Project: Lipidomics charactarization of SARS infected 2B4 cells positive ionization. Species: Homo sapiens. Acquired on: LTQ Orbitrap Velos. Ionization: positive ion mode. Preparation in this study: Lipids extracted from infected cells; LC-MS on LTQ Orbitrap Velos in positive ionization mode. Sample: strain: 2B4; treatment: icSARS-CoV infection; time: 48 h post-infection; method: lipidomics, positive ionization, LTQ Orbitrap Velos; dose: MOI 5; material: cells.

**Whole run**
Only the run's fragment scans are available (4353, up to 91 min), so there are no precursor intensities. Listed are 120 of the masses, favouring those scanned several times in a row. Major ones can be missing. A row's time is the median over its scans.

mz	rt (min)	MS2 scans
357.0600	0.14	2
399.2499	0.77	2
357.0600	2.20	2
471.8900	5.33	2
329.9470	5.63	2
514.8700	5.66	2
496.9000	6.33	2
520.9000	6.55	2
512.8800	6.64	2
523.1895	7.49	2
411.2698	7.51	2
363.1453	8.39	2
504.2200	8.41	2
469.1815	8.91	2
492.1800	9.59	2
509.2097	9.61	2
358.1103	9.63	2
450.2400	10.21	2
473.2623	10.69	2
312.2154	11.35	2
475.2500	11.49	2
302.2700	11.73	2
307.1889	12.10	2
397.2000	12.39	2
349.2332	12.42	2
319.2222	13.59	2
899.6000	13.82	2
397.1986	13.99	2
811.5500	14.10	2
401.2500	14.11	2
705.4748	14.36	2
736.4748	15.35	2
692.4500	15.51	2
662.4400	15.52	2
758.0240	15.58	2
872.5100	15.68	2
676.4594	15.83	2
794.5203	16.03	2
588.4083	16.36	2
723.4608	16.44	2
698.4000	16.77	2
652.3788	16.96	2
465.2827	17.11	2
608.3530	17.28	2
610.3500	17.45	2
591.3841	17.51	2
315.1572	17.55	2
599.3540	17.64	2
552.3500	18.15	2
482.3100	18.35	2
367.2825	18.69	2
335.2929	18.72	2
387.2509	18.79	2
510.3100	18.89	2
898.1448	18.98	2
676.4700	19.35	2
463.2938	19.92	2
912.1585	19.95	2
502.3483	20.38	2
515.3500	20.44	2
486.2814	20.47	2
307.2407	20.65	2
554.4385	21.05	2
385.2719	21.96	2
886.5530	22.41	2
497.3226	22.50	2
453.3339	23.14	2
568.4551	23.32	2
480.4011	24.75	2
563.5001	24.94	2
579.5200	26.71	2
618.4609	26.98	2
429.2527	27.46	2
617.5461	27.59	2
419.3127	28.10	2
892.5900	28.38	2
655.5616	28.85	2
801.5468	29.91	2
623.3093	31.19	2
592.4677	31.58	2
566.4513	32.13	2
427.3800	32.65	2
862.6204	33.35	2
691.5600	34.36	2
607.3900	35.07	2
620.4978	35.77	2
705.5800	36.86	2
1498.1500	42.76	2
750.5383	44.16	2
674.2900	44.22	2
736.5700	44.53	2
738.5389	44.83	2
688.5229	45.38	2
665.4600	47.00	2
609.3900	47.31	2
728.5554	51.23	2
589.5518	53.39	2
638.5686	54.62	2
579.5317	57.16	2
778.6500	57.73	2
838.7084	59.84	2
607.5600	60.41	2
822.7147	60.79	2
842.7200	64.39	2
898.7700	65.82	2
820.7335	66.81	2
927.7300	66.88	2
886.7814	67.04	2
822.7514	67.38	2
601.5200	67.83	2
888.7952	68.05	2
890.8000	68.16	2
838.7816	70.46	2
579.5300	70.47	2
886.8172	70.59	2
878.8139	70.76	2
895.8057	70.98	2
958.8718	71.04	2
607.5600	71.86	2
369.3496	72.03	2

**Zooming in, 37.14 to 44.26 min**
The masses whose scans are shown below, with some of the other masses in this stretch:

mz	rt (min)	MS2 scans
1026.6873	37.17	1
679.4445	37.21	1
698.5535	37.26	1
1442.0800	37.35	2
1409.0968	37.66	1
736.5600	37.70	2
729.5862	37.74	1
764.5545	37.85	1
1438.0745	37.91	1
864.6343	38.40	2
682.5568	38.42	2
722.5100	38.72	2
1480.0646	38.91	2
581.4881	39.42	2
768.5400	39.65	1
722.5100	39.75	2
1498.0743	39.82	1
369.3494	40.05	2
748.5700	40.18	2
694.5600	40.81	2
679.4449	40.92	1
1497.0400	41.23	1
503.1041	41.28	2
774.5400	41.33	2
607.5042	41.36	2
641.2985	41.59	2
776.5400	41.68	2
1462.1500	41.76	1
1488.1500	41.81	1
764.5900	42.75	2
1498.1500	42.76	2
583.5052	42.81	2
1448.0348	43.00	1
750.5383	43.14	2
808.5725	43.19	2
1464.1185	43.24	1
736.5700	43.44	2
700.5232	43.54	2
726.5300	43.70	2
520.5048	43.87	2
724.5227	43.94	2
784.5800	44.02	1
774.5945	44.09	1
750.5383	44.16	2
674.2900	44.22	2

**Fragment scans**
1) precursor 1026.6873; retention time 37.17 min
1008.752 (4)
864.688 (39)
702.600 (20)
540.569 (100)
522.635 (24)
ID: Ion formula probably C52H100NO18+. A better scan would help confirm this. Much of the strong signal is not assigned to this ion.

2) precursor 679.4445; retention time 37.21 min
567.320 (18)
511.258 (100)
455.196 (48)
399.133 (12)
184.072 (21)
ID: C42H64O5P+; most likely C42H63O5P as [M+H]+. No structure assigned. (p = 0.80).
Peak formulas, by exact mass:
- 399.133 C22H24O5P+
- 455.196 C26H32O5P+
- 511.258 C30H40O5P+
- 567.320 C34H48O5P+

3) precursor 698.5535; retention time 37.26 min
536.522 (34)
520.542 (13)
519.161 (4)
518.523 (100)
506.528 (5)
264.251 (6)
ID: Reads as inorganic or metal-containing ion. (p = 0.80)

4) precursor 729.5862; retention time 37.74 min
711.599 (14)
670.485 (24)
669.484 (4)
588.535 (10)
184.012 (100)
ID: C41H82N2O6P+; most likely C41H81N2O6P as [M+H]+. No structure assigned. A better scan would help confirm this. (p = 0.80).
Peak formulas, by exact mass:
- 588.535 C38H70NO3+

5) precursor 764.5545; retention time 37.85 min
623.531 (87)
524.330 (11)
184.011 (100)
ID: Ion formula probably C44H79NO7P+. Much of the strong signal is not assigned to this ion.

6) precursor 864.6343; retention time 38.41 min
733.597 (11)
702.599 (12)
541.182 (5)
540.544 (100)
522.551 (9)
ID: C46H90NO13+; most likely C46H89NO13 as [M+H]+. No structure assigned. A better scan would help confirm this. (p = 0.92).
Peak formulas, by exact mass:
- 702.599 C44H80NO5+
- 733.597 C45H81O7+

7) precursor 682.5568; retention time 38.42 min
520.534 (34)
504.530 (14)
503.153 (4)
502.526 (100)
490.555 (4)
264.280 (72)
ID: Reads as inorganic or metal-containing ion. (p = 0.80)

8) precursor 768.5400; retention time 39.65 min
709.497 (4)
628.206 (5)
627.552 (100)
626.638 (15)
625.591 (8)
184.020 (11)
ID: Ion formula probably C43H77NO8P+. What was isolated is the M+2 isotope of that ion.

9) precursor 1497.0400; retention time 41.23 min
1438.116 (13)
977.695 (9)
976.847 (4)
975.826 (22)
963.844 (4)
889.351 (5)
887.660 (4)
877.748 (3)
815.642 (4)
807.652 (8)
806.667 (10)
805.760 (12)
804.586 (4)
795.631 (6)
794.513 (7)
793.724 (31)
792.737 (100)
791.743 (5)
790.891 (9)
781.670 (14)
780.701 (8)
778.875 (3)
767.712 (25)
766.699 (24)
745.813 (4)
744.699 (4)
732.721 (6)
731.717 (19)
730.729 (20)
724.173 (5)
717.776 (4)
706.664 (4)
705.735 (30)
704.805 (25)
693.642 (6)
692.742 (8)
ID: Ion formula probably C83H152NO17P2+. A better scan would help confirm this. Much of the strong signal is not assigned to this ion.

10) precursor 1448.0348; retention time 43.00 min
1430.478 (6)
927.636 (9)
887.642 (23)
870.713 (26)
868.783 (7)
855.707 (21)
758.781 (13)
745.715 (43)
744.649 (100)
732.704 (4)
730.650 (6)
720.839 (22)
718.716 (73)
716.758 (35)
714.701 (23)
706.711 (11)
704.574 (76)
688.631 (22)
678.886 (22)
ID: Ion formula probably C82H149N2O14P2+. This ion alone may not settle the call. Much of the strong signal is not assigned to this ion.

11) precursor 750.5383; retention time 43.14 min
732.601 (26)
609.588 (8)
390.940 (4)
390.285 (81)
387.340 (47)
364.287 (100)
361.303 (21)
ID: Ion formula probably C43H77NO7P+. A better scan would help confirm this.

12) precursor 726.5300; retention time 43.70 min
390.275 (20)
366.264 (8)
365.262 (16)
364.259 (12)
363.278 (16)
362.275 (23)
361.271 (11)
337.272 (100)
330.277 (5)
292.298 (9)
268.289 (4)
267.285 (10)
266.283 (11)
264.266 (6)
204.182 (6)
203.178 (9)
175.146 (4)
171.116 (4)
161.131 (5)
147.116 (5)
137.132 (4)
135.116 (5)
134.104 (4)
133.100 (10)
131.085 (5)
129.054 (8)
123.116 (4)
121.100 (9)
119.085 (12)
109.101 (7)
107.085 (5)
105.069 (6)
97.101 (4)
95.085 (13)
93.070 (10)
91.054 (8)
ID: By mass alone: 135.116 C10H15+, 133.100 C10H13+, 131.085 C10H11+, 129.054 C6H9O3+, 121.100 C9H13+, 119.085 C9H11+, 109.101 C8H13+, 107.085 C8H11+, 105.069 C8H9+, 95.085 C7H11+, 93.070 C7H9+, 91.054 C7H7+.

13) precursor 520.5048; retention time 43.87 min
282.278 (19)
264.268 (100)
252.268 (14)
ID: A weak lead: Cer 34:1;O2, C34H67NO3, [M+H-H2O]+. (p = 0.57).
Peak formulas, by exact mass:
- 252.268 C17H34N+
- 264.268 C18H34N+
- 282.278 C18H36NO+

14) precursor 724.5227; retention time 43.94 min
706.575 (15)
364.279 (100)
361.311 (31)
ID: Ion formula C41H75NO7P+; adduct and structure open. A better scan would help confirm this.

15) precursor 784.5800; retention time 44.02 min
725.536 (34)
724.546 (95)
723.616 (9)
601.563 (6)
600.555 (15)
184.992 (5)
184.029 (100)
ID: Ion formula probably C44H83NO8P+. A better scan would help confirm this.

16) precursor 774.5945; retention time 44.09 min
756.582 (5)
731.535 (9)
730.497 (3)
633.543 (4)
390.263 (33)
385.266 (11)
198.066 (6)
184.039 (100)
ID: Ion formula probably C43H85NO8P+. A better scan would help confirm this. (p = 0.65).
Peak formulas, by exact mass:
- 184.039 C11H6NO2+
- 390.263 C23H36NO4+

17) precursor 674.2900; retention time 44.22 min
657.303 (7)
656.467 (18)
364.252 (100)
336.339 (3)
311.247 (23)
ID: Not annotated.

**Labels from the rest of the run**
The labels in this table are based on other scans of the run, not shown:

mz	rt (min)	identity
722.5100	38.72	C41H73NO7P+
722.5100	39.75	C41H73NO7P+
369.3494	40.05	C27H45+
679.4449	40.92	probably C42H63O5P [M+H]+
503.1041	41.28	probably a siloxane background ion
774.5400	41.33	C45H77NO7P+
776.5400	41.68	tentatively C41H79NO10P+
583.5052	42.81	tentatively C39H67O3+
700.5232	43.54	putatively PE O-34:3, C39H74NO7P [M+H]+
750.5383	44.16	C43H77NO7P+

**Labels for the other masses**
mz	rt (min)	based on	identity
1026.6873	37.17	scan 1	tentatively C52H100NO18+ (the spectrum may be mixed)
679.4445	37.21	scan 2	probably C42H63O5P [M+H]+
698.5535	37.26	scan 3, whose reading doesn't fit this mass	not assigned
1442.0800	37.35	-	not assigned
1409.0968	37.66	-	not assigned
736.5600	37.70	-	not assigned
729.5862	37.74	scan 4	probably C41H81N2O6P [M+H]+
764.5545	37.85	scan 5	tentatively C44H79NO7P+ (the spectrum may be mixed)
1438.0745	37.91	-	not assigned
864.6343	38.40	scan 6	probably C46H89NO13 [M+H]+
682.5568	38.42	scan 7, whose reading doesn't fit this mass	not assigned
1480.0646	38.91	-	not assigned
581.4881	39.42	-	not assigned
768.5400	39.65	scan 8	perhaps an isotope peak of C43H77NO8P+
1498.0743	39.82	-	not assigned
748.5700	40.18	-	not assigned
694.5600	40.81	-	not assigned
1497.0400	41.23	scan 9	tentatively C83H152NO17P2+ (the spectrum may be mixed)
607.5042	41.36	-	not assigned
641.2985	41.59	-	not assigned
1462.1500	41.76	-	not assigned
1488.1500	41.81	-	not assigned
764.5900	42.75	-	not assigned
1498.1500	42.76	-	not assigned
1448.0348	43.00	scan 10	tentatively C82H149N2O14P2+ (the spectrum may be mixed)
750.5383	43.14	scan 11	tentatively C43H77NO7P+
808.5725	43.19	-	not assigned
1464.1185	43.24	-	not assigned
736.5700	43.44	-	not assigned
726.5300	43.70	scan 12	not assigned
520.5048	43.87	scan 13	tentatively Cer 34:1;O2, C34H67NO3 [M+H-H2O]+
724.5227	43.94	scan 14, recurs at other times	probably C41H75NO7P+ (perhaps background, or a peak's tail)
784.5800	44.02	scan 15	tentatively C44H83NO8P+
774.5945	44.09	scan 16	tentatively C43H85NO8P+
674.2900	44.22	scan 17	not assigned